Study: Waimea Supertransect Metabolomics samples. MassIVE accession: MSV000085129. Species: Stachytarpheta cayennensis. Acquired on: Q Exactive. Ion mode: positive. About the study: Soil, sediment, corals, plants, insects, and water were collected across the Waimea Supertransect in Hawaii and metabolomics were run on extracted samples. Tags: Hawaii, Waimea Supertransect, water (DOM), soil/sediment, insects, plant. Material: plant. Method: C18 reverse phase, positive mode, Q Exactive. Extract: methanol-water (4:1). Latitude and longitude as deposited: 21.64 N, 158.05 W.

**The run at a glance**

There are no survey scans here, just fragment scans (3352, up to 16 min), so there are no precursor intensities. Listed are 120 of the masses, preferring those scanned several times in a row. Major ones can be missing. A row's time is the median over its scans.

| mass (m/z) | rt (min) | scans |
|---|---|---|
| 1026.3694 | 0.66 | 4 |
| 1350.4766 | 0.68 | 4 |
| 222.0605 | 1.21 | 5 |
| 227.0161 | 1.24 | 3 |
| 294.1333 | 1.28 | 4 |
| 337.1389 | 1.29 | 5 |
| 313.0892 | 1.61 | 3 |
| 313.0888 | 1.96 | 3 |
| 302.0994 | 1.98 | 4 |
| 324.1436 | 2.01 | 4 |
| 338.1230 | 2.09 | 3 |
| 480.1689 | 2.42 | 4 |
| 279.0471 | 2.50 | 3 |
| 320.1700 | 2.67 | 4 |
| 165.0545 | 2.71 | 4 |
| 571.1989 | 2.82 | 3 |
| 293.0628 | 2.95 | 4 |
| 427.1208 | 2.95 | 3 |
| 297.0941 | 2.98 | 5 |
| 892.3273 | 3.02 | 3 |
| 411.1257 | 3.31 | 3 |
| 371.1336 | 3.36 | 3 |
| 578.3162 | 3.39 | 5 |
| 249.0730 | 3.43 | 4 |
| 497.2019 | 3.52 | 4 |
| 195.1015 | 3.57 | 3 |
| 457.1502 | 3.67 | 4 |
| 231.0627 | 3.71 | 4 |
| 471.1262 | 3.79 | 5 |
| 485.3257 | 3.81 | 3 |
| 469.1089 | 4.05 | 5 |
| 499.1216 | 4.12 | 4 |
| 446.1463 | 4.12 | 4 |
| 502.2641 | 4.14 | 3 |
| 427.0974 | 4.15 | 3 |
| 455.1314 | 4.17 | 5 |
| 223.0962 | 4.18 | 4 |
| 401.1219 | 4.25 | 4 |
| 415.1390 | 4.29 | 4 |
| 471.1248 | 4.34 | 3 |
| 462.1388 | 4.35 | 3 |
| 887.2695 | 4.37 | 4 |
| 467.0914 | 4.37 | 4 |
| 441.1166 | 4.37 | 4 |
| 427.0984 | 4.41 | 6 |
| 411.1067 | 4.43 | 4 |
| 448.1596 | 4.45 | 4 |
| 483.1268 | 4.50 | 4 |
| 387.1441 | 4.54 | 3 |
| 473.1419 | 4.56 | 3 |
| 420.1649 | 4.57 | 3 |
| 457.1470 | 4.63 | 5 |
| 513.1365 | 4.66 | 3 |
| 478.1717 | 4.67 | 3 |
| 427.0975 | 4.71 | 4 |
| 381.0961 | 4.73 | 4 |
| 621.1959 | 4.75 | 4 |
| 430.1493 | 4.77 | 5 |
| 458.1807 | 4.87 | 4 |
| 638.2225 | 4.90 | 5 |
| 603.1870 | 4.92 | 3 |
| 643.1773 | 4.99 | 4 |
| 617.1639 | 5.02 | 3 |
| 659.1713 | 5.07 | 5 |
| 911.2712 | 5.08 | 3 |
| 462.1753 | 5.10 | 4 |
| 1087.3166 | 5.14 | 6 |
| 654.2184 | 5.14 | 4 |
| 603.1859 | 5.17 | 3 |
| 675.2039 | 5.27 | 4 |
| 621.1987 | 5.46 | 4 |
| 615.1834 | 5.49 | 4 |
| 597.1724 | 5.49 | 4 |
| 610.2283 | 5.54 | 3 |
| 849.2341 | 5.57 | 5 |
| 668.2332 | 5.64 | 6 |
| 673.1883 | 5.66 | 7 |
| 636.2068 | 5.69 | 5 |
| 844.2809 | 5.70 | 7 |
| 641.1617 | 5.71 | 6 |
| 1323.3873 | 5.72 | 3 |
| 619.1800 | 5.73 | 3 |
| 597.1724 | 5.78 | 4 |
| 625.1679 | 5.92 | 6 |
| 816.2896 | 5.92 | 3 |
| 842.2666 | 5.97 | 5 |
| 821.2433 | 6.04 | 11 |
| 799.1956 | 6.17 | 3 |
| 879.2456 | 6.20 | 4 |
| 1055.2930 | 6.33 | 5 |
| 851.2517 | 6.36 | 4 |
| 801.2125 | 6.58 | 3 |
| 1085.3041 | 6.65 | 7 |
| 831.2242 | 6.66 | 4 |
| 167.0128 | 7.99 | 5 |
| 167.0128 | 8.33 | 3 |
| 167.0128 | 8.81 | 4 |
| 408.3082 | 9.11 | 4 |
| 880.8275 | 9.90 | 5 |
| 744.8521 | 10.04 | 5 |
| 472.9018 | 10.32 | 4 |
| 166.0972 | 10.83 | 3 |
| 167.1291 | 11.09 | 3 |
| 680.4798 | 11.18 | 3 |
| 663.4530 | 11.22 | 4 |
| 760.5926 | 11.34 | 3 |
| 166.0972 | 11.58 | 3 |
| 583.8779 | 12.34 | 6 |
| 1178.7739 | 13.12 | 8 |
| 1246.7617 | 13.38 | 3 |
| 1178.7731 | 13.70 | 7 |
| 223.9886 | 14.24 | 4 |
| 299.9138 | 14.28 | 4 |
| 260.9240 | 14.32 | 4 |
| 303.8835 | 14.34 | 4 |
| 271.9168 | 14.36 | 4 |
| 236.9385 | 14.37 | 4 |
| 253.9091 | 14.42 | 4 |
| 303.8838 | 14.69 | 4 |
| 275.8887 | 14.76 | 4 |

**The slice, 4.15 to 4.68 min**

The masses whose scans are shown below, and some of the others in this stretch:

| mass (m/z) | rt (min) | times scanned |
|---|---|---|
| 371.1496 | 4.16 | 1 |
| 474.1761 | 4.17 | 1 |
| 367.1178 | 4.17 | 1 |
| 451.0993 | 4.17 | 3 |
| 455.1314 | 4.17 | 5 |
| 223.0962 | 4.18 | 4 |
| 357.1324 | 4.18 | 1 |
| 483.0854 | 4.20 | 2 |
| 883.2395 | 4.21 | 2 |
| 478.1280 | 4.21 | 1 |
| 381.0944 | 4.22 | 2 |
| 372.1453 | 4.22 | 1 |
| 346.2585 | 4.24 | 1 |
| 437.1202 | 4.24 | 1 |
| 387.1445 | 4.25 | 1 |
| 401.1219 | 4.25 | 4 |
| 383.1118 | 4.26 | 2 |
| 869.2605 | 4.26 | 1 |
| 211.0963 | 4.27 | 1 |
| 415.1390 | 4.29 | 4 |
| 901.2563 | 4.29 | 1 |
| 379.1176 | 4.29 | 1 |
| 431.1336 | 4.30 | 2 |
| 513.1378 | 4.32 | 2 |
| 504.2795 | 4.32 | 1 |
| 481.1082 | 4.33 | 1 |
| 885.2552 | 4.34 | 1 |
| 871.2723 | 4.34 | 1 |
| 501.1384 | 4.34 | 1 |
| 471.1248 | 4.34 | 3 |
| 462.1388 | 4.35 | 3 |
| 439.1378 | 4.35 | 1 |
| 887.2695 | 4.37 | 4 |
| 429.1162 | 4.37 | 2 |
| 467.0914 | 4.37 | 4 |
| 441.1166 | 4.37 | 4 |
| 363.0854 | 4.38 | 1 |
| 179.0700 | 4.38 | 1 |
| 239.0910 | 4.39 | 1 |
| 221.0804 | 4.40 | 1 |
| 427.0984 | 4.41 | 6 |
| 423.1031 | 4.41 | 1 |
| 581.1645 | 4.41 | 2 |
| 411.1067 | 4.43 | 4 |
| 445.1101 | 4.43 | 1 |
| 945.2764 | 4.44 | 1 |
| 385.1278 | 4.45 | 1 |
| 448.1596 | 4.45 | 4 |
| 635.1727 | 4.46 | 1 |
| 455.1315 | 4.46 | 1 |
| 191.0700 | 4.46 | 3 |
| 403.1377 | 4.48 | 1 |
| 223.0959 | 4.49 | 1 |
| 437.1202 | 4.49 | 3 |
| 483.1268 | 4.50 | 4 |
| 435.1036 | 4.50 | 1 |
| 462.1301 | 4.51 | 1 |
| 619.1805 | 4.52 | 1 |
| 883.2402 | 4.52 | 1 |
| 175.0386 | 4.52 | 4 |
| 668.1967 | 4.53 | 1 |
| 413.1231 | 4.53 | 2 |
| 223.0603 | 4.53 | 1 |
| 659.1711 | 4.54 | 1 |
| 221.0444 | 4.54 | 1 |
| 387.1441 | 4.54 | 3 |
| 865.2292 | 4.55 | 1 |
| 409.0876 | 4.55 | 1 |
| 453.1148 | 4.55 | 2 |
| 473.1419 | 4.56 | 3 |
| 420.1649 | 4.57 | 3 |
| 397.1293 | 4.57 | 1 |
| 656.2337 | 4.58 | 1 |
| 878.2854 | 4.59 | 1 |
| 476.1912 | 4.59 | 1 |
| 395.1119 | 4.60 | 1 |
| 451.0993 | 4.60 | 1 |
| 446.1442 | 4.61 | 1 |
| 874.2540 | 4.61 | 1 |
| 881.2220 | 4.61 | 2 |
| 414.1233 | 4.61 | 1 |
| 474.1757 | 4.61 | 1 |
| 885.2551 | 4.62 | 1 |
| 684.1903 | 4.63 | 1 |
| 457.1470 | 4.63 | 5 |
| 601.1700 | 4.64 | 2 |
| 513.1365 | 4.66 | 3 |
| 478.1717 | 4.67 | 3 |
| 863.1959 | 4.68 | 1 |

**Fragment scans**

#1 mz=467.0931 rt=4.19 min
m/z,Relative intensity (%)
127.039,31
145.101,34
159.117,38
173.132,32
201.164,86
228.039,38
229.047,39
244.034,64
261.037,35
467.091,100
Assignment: Small ions: 173.132 C13H17+, 159.117 C12H15+, 145.101 C11H13+, 127.039 C6H7O3+. Formula candidates: C20H23N2O7S2+, score 0.10. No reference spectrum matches.

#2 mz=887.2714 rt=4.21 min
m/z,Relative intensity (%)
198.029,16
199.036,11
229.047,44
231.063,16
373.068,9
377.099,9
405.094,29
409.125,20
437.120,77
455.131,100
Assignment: Best ion formula, uncertain: C44H48NaO18+. (p = 0.70).
Peak assignments:
455.131 C22H24NaO9+
437.120 C22H22NaO8+
409.125 C21H22NaO7+
405.094 C21H18NaO7+
377.099 C20H18NaO6+
373.068 C20H14NaO6+
231.063 C11H12NaO4+
229.047 C11H10NaO4+
199.036 C10H8NaO3+
198.029 C10H7NaO3+•

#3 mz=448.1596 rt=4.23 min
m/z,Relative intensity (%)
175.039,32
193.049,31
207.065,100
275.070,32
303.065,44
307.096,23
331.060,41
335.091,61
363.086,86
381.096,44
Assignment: Best ion formula, uncertain: C22H26NO9+. Another ion of the same compound would help confirm this. (p = 0.72).
Peak assignments:
381.096 C21H17O7+
363.086 C21H15O6+
335.091 C20H15O5+
331.060 C20H11O5+
307.096 C19H15O4+
303.065 C19H11O4+
207.065 C11H11O4+
193.049 C10H9O4+
175.039 C10H7O3+

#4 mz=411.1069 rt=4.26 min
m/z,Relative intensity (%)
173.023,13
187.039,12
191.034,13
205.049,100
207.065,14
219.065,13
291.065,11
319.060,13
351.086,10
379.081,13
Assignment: Best ion formula, uncertain: C22H19O8+. (p = 0.52).
Peak assignments:
379.081 C21H15O7+ (CH4O lost)
351.086 C20H15O6+ (C2H4O2 lost)
319.060 C19H11O5+ (C3H8O3 lost)
291.065 C18H11O4+ (C4H8O4 lost)
219.065 C12H11O4+ (C10H8O4 lost)
207.065 C11H11O4+
205.049 C11H9O4+
191.034 C10H7O4+
187.039 C11H7O3+

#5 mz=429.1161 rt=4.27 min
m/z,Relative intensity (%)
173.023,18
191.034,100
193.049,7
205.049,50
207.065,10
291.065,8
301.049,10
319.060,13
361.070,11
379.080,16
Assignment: Reads as metal adduct ion. (p = 0.68)

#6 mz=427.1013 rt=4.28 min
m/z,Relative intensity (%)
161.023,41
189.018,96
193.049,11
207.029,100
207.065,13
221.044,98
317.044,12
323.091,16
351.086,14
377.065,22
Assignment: Formula candidates: C14H23N2O11S+, score 0.75. If right, neutral C14H22N2O11S, [M+H]+. Assuming C14H23N2O11S+: assigned ions: 377.065 C13H17N2O9S+, 351.086 C12H19N2O8S+, 323.091 C11H19N2O7S+, 317.044 C11H13N2O7S+, 221.044 C11H9O5+, 207.065 C11H11O4+, 207.029 C10H7O5+, 193.049 C10H9O4+, 161.023 C9H5O3+. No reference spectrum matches.

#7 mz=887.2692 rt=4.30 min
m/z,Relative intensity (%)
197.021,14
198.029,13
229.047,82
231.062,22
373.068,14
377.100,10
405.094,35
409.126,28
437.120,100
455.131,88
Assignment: Best ion formula, uncertain: C44H48NaO18+. (p = 0.70).
Peak assignments:
455.131 C22H24NaO9+
437.120 C22H22NaO8+
409.126 C21H22NaO7+
405.094 C21H18NaO7+
377.100 C20H18NaO6+
373.068 C20H14NaO6+
231.062 C11H12NaO4+
229.047 C11H10NaO4+
198.029 C10H7NaO3+•
197.021 C10H6NaO3+

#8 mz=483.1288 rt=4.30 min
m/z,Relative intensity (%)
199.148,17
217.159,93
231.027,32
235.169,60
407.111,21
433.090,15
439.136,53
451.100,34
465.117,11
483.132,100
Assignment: Formula: undetermined. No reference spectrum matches.

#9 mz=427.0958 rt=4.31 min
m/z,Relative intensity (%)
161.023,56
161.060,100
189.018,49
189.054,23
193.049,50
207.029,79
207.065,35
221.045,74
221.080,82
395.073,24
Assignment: Likely calcium adduct ion: CaC14H27O10S+. (p = 0.64)

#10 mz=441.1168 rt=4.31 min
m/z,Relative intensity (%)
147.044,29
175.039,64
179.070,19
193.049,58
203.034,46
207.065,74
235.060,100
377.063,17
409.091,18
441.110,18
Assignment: Best ion formula, uncertain: C23H21O9+. This spectrum alone may not be enough to confirm it. (p = 0.56).
Peak assignments:
409.091 C22H17O8+ (CH4O lost)
235.060 C12H11O5+
207.065 C11H11O4+
203.034 C11H7O4+
193.049 C10H9O4+
179.070 C10H11O3+
175.039 C10H7O3+
147.044 C9H7O2+

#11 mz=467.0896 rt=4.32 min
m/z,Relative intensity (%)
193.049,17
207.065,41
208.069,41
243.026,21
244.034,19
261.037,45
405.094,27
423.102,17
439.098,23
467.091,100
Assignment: Losses from the precursor: CO2 to 423.102. Formula: undetermined. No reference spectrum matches.

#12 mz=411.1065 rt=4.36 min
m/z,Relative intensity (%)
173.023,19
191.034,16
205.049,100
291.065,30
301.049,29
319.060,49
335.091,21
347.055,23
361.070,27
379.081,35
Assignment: Best ion formula, uncertain: C22H19O8+. (p = 0.52).
Peak assignments:
379.081 C21H15O7+ (CH4O lost)
361.070 C21H13O6+
347.055 C20H11O6+
335.091 C20H15O5+ (C2H4O3 lost)
319.060 C19H11O5+ (C3H8O3 lost)
291.065 C18H11O4+ (C4H8O4 lost)
205.049 C11H9O4+
191.034 C10H7O4+

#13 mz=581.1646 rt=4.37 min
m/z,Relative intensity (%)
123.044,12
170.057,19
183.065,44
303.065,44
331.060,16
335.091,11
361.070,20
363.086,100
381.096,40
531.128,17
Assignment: Best ion formula, uncertain: C30H29O12+. (p = 0.74).
Peak assignments:
531.128 C29H23O10+
381.096 C21H17O7+
363.086 C21H15O6+
331.060 C20H11O5+
303.065 C19H11O4+
183.065 C9H11O4+
170.057 C8H10O4+•
123.044 C7H7O2+

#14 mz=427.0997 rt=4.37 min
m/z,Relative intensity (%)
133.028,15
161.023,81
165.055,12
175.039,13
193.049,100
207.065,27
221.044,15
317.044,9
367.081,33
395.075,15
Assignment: Losses from the precursor: CH4O to 395.075, C2H4O2 to 367.081. Formula candidates: C20H20NaO9+, score 0.76. If right, neutral C20H20O9, [M+Na]+. Assuming C20H20NaO9+: peaks explained: 395.075 C19H16NaO8+, 221.044 C11H9O5+, 207.065 C11H11O4+, 193.049 C10H9O4+, 175.039 C10H7O3+, 165.055 C9H9O3+, 161.023 C9H5O3+, 133.028 C8H5O2+. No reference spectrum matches.

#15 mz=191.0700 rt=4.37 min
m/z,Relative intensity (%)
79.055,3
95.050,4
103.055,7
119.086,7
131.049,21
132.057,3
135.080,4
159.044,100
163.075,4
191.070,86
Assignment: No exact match. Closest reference: Sinapyl alcohol, COc1cc(C=CCO)cc(OC)c1O ([M+H-H2O]+ 193.0859), shifted by -2.0157 (-H2). 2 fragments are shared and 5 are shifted. Ion formula C11H11O3+. The link is tentative.
Peak assignments:
191.070 C11H11O3+ (precursor)
163.075 C10H11O2+ (CO lost)
159.044 C10H7O2+ (CH4O lost)
135.080 C9H11O+ (C2O2 lost)
131.049 C9H7O+ (C2H4O2 lost)
119.086 C9H11+ (C2O3 lost)
103.055 C8H7+ (C3H4O3 lost)
95.050 C6H7O+ (C5H4O2 lost)
79.055 C6H7+ (C5H4O3 lost)

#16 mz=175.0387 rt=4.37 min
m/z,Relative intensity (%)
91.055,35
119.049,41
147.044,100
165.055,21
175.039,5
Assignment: The ion is C10H7O3+. (p = 1.00).
Peak assignments:
175.039 C10H7O3+ (precursor)
147.044 C9H7O2+ (CO lost)
119.049 C8H7O+ (C2O2 lost)
91.055 C7H7+ (C3O3 lost)

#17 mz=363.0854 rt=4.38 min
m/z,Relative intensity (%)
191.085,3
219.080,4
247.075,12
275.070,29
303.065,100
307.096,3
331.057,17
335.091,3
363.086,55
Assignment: Best ion formula, uncertain: C21H15O6+. (p = 0.81).
Peak assignments:
363.086 C21H15O6+ (precursor)
303.065 C19H11O4+ (C2H4O2 lost)
275.070 C18H11O3+ (C3H4O3 lost)
247.075 C17H11O2+ (C4H4O4 lost)
219.080 C16H11O+ (C5H4O5 lost)

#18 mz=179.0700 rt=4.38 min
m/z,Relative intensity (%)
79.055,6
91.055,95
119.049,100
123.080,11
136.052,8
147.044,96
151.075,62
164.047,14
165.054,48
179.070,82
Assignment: The ion is C10H11O3+. (p = 1.00).
Peak assignments:
179.070 C10H11O3+ (precursor)
165.054 C9H9O3+ (CH2 lost)
164.047 C9H8O3+•
151.075 C9H11O2+ (CO lost)
147.044 C9H7O2+ (CH4O lost)
123.080 C8H11O+ (C2O2 lost)
119.049 C8H7O+ (C2H4O2 lost)
91.055 C7H7+ (C3H4O3 lost)
79.055 C6H7+ (C4H4O3 lost)

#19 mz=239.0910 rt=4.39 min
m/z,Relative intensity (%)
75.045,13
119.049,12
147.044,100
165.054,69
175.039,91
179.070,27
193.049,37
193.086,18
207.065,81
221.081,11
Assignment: Ion C12H15O5+, likely [M+H]+ of C12H14O5; structure open. (p = 0.86).
Peak assignments:
221.081 C12H13O4+ (H2O lost)
207.065 C11H11O4+ (CH4O lost)
193.086 C11H13O3+ (CH2O2 lost)
193.049 C10H9O4+ (C2H6O lost)
179.070 C10H11O3+ (C2H4O2 lost)
175.039 C10H7O3+
165.054 C9H9O3+ (C3H6O2 lost)
147.044 C9H7O2+ (C3H8O3 lost)
119.049 C8H7O+ (C4H8O4 lost)
75.045 C3H7O2+ (C9H8O3 lost)
Ranked candidates for C12H14O5 [M+H]+:
COC(=O)C1=C(C(=O)OC)C2(C)OC1C=C2C, p=6%
COC(=O)C1=COC(OC)C2C(C)=CC(=O)C12 (in silico), p=4%
CCC12C=CC(O1)C(C(=O)OC)=C2C(=O)OC, p=4%
not listed, p=86%

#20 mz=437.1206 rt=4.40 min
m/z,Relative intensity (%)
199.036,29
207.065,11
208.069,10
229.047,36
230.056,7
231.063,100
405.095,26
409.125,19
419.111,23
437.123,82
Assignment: Ion C22H22NaO8+, likely [M+Na]+ of C22H22O8; structure open. (p = 0.85).
Peak assignments:
437.123 C22H22NaO8+ (precursor)
419.111 C22H20NaO7+ (H2O lost)
409.125 C21H22NaO7+ (CO lost)
405.095 C21H18NaO7+ (CH4O lost)
231.063 C11H12NaO4+
229.047 C11H10NaO4+
207.065 C11H11O4+
199.036 C10H8NaO3+

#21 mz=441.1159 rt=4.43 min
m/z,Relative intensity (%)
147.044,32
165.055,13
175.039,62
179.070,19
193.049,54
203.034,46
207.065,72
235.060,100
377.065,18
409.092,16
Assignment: Best ion formula, uncertain: C21H22NaO9+. Another ion of the same compound would help confirm this. (p = 0.86).
Peak assignments:
409.092 C20H18NaO8+ (CH4O lost)
235.060 C12H11O5+
207.065 C11H11O4+
203.034 C11H7O4+
193.049 C10H9O4+
179.070 C10H11O3+
175.039 C10H7O3+
165.055 C9H9O3+
147.044 C9H7O2+

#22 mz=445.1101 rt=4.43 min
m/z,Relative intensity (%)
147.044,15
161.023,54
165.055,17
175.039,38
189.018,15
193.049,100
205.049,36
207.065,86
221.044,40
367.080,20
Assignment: Best ion formula, uncertain: C22H21O10+. (p = 0.50).
Peak assignments:
221.044 C11H9O5+
207.065 C11H11O4+
205.049 C11H9O4+
193.049 C10H9O4+
175.039 C10H7O3+
165.055 C9H9O3+
161.023 C9H5O3+
147.044 C9H7O2+

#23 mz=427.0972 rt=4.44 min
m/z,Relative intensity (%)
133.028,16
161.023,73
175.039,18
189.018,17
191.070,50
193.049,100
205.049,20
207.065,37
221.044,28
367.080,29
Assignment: Formula candidates: C26H16FO5+, score 0.15. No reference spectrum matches.

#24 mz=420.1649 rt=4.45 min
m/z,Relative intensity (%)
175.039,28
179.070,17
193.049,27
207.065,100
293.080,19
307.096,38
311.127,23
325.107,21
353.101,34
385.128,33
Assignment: Ion C21H26NO8+, likely [M+NH4]+ of C21H22O8; structure open. (p = 0.99).
Peak assignments:
385.128 C21H21O7+ (H2O + NH3 lost)
353.101 C20H17O6+
325.107 C19H17O5+
207.065 C11H11O4+
193.049 C10H9O4+
179.070 C10H11O3+
175.039 C10H7O3+

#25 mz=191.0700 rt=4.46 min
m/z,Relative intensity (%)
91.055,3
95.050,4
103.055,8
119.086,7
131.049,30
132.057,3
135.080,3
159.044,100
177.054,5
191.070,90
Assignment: The ion is C11H11O3+. (p = 1.00).
Peak assignments:
191.070 C11H11O3+ (precursor)
177.054 C10H9O3+ (CH2 lost)
159.044 C10H7O2+ (CH4O lost)
131.049 C9H7O+ (C2H4O2 lost)
119.086 C9H11+ (C2O3 lost)
103.055 C8H7+ (C3H4O3 lost)

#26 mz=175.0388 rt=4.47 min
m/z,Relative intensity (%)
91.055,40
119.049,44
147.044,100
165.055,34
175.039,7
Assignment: The ion is C10H7O3+. (p = 1.00).
Peak assignments:
175.039 C10H7O3+ (precursor)
147.044 C9H7O2+ (CO lost)
119.049 C8H7O+ (C2O2 lost)
91.055 C7H7+ (C3O3 lost)

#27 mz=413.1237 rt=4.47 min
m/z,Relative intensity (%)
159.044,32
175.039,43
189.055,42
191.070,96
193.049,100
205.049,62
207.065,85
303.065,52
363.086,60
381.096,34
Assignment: The ion is C22H21O8+. (p = 0.98).
Peak assignments:
381.096 C21H17O7+ (CH4O lost)
363.086 C21H15O6+
303.065 C19H11O4+
207.065 C11H11O4+
205.049 C11H9O4+
193.049 C10H9O4+
191.070 C11H11O3+
189.055 C11H9O3+
175.039 C10H7O3+
159.044 C10H7O2+

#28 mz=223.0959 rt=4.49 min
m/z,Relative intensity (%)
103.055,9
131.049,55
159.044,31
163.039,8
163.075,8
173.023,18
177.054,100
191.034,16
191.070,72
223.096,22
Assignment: Ion C12H15O4+, likely [M+H]+ of C12H14O4; structure open. (p = 0.89).
Peak assignments:
223.096 C12H15O4+ (precursor)
191.070 C11H11O3+ (CH4O lost)
177.054 C10H9O3+ (C2H6O lost)
163.075 C10H11O2+ (C2H4O2 lost)
163.039 C9H7O3+ (C3H8O lost)
159.044 C10H7O2+
131.049 C9H7O+ (C3H8O3 lost)
103.055 C8H7+ (C4H8O4 lost)
Ranked candidates for C12H14O4 [M+H]+:
dimethyl 2-benzylpropanedioate, COC(=O)C(Cc1ccccc1)C(=O)OC, p=6%
dimethyl 3,3a,6,6a-tetrahydropentalene-1,4-dicarboxylate, COC(=O)C1=CCC2C(C(=O)OC)=CCC12, p=4%
not listed, p=90%

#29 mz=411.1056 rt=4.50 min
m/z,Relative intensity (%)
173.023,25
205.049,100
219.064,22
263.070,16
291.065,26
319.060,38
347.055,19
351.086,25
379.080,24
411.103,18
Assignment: Best ion formula, uncertain: C22H19O8+. (p = 0.52).
Peak assignments:
347.055 C20H11O6+
319.060 C19H11O5+ (C3H8O3 lost)
291.065 C18H11O4+ (C4H8O4 lost)
263.070 C17H11O3+ (C5H8O5 lost)
205.049 C11H9O4+

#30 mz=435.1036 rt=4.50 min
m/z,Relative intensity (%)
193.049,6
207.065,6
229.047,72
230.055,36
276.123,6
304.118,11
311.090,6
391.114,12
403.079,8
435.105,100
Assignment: Best ion formula, uncertain: C22H20NaO8+. A better scan would help confirm this. (p = 0.72).
Peak assignments:
435.105 C22H20NaO8+ (precursor)
403.079 C21H16NaO7+ (CH4O lost)
311.090 C16H16NaO5+ (C6H4O3 lost)
230.055 C11H11NaO4+•
229.047 C11H10NaO4+
207.065 C11H11O4+
193.049 C10H9O4+

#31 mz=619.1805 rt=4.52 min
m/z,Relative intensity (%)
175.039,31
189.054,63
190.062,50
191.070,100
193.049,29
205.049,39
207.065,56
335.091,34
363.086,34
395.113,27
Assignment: Best ion formula, uncertain: C33H31O12+. Another ion of the same compound would help confirm this. (p = 0.64).
Peak assignments:
395.113 C22H19O7+
363.086 C21H15O6+
207.065 C11H11O4+
205.049 C11H9O4+
193.049 C10H9O4+
191.070 C11H11O3+
190.062 C11H10O3+•
189.054 C11H9O3+
175.039 C10H7O3+

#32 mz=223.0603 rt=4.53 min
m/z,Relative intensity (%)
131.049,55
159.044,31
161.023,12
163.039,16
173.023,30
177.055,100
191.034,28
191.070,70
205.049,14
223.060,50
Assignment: The ion is C11H11O5+. (p = 1.00).
Peak assignments:
223.060 C11H11O5+ (precursor)
205.049 C11H9O4+ (H2O lost)
191.034 C10H7O4+ (CH4O lost)
177.055 C10H9O3+ (CH2O2 lost)
163.039 C9H7O3+ (C2H4O2 lost)
161.023 C9H5O3+ (C2H6O2 lost)
159.044 C10H7O2+ (CH2O2 + H2O lost)
131.049 C9H7O+ (C2H4O4 lost)

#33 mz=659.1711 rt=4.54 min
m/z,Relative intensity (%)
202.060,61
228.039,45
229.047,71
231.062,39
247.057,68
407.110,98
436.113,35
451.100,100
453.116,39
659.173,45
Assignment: Ion C33H32NaO13+, likely [M+Na]+ of C33H32O13; structure open. (p = 0.71).
Peak assignments:
659.173 C33H32NaO13+ (precursor)
453.116 C22H22NaO9+
451.100 C22H20NaO9+
436.113 C22H21NaO8+•
407.110 C21H20NaO7+
231.062 C11H12NaO4+
229.047 C11H10NaO4+
228.039 C11H9NaO4+•
202.060 C10H11NaO3+•

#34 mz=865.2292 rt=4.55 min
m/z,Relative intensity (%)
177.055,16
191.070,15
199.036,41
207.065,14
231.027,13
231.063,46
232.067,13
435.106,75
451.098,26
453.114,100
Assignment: Best ion formula, uncertain: C44H42NaO17+. Another ion of the same compound would help confirm this. (p = 0.68).
Peak assignments:
453.114 C31H17O4+
435.106 C22H20NaO8+
231.063 C11H12NaO4+
231.027 C10H8NaO5+
207.065 C11H11O4+
199.036 C10H8NaO3+
191.070 C11H11O3+
177.055 C10H9O3+

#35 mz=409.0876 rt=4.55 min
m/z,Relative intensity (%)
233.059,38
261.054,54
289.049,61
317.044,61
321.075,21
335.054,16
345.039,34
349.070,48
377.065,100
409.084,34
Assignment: Formula candidates: C20H18NaO8+, score 0.18. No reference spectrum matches.

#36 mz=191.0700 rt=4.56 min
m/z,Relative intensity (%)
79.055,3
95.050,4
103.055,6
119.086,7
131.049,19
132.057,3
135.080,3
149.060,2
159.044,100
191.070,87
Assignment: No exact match. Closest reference: Sinapyl alcohol, COc1cc(C=CCO)cc(OC)c1O ([M+H-H2O]+ 193.0859), shifted by -2.0157 (-H2). (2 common, 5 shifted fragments) That gives C11H11O3+. The link is tentative.
Peak assignments:
191.070 C11H11O3+ (precursor)
159.044 C10H7O2+ (CH4O lost)
149.060 C9H9O2+ (C2H2O lost)
135.080 C9H11O+ (C2O2 lost)
131.049 C9H7O+ (C2H4O2 lost)
119.086 C9H11+ (C2O3 lost)
103.055 C8H7+ (C3H4O3 lost)
95.050 C6H7O+ (C5H4O2 lost)
79.055 C6H7+ (C5H4O3 lost)

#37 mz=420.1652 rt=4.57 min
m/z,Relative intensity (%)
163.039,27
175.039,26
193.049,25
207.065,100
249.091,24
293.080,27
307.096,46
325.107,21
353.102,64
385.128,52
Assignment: Ion C21H26NO8+, likely [M+NH4]+ of C21H22O8; structure open. (p = 0.99).
Peak assignments:
385.128 C21H21O7+ (H2O + NH3 lost)
353.102 C20H17O6+
325.107 C19H17O5+
307.096 C19H15O4+
293.080 C18H13O4+
207.065 C11H11O4+
193.049 C10H9O4+
175.039 C10H7O3+
163.039 C9H7O3+

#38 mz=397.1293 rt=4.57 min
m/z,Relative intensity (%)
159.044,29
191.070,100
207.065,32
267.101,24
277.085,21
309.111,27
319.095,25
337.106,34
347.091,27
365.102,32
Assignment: The ion is C22H21O7+. (p = 0.97).
Peak assignments:
365.102 C21H17O6+ (CH4O lost)
347.091 C21H15O5+
267.101 C17H15O3+ (C5H6O4 lost)
207.065 C11H11O4+ (C11H10O3 lost)
191.070 C11H11O3+
159.044 C10H7O2+

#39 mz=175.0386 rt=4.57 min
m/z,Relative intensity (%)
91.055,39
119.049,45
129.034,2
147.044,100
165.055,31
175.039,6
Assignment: The ion is C10H7O3+. (p = 1.00).
Peak assignments:
175.039 C10H7O3+ (precursor)
147.044 C9H7O2+ (CO lost)
119.049 C8H7O+ (C2O2 lost)
91.055 C7H7+ (C3O3 lost)

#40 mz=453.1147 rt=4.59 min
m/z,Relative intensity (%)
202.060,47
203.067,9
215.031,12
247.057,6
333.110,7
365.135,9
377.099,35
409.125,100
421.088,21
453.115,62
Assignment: Ion C22H22NaO9+, likely [M+Na]+ of C22H22O9; structure open. (p = 0.96).
Peak assignments:
453.115 C22H22NaO9+ (precursor)
409.125 C21H22NaO7+ (CO2 lost)
377.099 C20H18NaO6+ (C2H4O3 lost)
365.135 C20H22NaO5+ (C2O4 lost)
333.110 C19H18NaO4+ (C3H4O5 lost)
215.031 C10H8NaO4+
202.060 C10H11NaO3+•

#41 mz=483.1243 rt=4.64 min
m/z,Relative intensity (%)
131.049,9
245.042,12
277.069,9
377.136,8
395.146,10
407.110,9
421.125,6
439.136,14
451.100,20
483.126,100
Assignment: Best ion formula, uncertain: C23H24NaO10+. (p = 0.66).
Peak assignments:
483.126 C23H24NaO10+ (precursor)
451.100 C22H20NaO9+ (CH4O lost)
439.136 C22H24NaO8+ (CO2 lost)
421.125 C22H22NaO7+ (CH2O3 lost)
407.110 C21H20NaO7+ (C2H4O3 lost)
395.146 C21H24NaO6+ (C2O4 lost)
377.136 C21H22NaO5+ (C2H2O5 lost)
277.069 C12H14NaO6+
245.042 C11H10NaO5+
131.049 C9H7O+

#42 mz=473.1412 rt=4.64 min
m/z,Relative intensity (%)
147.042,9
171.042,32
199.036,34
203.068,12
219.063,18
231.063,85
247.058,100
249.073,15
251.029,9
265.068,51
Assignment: Best ion formula, uncertain: C22H26NaO10+. (p = 0.72).
Peak assignments:
265.068 C11H14NaO6+
249.073 C11H14NaO5+
247.058 C11H12NaO5+
231.063 C11H12NaO4+
219.063 C10H12NaO4+
203.068 C10H12NaO3+
199.036 C10H8NaO3+
171.042 C9H8NaO2+
147.042 C7H8NaO2+

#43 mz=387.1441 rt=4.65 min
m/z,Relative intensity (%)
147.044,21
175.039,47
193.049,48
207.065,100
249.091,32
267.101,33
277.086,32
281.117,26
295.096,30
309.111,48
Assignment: Ion C21H23O7+, likely [M+H]+ of C21H22O7; structure open. (p = 0.75).
Peak assignments:
281.117 C18H17O3+ (C3H6O4 lost)
277.086 C18H13O3+
267.101 C17H15O3+ (C4H8O4 lost)
249.091 C17H13O2+ (C4H10O5 lost)
207.065 C11H11O4+ (C10H12O3 lost)
193.049 C10H9O4+ (C11H14O3 lost)
175.039 C10H7O3+
147.044 C9H7O2+

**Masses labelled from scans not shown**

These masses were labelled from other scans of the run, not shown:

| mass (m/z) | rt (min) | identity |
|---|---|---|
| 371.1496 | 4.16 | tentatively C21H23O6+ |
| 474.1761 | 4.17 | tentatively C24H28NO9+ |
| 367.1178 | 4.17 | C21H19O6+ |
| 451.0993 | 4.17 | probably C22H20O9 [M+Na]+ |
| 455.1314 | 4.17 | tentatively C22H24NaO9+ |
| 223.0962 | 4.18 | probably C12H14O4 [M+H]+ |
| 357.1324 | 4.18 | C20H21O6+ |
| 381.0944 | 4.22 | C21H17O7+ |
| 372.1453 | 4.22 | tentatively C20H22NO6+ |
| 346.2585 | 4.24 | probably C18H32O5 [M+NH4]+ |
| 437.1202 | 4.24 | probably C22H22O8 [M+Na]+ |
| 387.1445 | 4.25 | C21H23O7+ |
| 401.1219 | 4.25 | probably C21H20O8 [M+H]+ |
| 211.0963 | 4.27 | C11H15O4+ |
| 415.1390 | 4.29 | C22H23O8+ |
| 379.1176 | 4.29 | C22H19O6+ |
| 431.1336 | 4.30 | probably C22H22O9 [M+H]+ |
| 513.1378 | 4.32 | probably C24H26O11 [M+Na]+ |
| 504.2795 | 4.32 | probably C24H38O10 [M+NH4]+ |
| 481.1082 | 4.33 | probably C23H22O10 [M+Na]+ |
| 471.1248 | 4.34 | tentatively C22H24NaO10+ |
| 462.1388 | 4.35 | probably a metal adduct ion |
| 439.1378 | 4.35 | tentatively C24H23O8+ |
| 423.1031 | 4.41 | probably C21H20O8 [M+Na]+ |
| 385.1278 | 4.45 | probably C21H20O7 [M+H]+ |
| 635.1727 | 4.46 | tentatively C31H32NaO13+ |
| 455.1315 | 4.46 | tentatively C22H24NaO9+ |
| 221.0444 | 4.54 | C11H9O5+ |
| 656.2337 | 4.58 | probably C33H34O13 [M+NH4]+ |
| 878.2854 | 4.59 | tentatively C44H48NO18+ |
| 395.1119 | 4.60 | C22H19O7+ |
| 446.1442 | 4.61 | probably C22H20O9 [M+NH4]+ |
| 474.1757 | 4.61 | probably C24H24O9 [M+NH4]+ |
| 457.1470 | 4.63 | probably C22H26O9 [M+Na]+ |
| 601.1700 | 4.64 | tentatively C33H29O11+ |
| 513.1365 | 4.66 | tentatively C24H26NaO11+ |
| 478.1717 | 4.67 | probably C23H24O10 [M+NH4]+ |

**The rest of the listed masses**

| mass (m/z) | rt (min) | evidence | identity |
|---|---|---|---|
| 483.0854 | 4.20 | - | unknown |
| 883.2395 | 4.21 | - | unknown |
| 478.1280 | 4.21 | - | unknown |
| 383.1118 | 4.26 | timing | probably [M+H-H2O]+ of the molecule that gives 401.1219 (C21H20O8) |
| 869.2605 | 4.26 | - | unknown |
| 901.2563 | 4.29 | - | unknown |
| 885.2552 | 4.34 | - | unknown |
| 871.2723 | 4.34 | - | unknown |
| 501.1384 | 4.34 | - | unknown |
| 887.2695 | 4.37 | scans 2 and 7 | tentatively C44H48NaO18+ |
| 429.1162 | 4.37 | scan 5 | probably a metal adduct ion |
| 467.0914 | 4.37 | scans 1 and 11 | unknown |
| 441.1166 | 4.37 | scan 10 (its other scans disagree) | tentatively C23H21O9+ |
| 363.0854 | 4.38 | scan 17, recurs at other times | tentatively C21H15O6+ (perhaps background, or a peak's tail) |
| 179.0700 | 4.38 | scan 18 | C10H11O3+ |
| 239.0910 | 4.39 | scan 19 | probably C12H14O5 [M+H]+ |
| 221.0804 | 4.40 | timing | probably [M+H-H2O]+ of the molecule that gives 239.0910 (C12H14O5) |
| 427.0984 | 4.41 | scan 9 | probably a calcium adduct ion |
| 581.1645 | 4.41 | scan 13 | tentatively C30H29O12+ |
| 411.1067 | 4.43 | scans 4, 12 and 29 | tentatively C22H19O8+ |
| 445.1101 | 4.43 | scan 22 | tentatively C22H21O10+ |
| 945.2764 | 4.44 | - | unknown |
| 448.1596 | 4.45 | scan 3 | tentatively C22H26NO9+ |
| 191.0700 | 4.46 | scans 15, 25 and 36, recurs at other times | C11H11O3+ (perhaps background, or a peak's tail) |
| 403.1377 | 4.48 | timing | probably [M+H]+ of the molecule that gives 420.1649 (C21H22O8) |
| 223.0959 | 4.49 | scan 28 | probably C12H14O4 [M+H]+ |
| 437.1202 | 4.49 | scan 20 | probably C22H22O8 [M+Na]+ |
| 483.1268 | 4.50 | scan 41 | tentatively C23H24NaO10+ |
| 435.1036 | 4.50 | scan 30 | tentatively C22H20NaO8+ |
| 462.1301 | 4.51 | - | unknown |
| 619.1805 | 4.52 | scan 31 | tentatively C33H31O12+ |
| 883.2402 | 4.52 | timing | probably [2M+Na]+ of the molecule that gives 453.1148 (C22H22O9) |
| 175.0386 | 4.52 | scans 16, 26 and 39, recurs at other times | C10H7O3+ (perhaps background, or a peak's tail) |
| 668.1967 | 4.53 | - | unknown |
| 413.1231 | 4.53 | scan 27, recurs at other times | C22H21O8+ (perhaps background, or a peak's tail) |
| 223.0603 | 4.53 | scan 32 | C11H11O5+ |
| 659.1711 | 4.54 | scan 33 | probably C33H32O13 [M+Na]+ |
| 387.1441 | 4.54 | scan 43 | probably C21H22O7 [M+H]+ |
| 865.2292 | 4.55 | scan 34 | tentatively C44H42NaO17+ |
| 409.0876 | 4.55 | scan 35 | unknown |
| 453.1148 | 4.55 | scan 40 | probably C22H22O9 [M+Na]+ |
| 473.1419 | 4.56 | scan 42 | tentatively C22H26NaO10+ |
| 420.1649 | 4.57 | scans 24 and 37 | probably C21H22O8 [M+NH4]+ |
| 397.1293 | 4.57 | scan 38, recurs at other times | C22H21O7+ (perhaps background, or a peak's tail) |
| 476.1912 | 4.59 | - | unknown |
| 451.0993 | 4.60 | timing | probably [M+Na]+ of the molecule that gives 446.1442 (C22H20O9) |
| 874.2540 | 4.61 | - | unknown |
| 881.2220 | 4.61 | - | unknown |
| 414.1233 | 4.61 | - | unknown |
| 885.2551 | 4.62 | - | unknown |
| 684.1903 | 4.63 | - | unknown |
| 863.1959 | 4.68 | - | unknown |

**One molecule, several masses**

- At 4.25 min, 2 masses probably come from one molecule, C21H20O8: 401.1219 [M+H]+ and 383.1118 [M+H-H2O]+.
- At 4.39 min, 2 masses probably come from one molecule, C12H14O5: 239.0910 [M+H]+ and 221.0804 [M+H-H2O]+.
- At 4.55 min, 2 masses probably come from one molecule, C22H22O9: 453.1148 [M+Na]+ and 883.2402 [2M+Na]+.
- At 4.57 min, 2 masses probably come from one molecule, C21H22O8: 420.1649 [M+NH4]+ and 403.1377 [M+H]+.
- At 4.61 min, 2 masses probably come from one molecule, C22H20O9: 446.1442 [M+NH4]+ and 451.0993 [M+Na]+.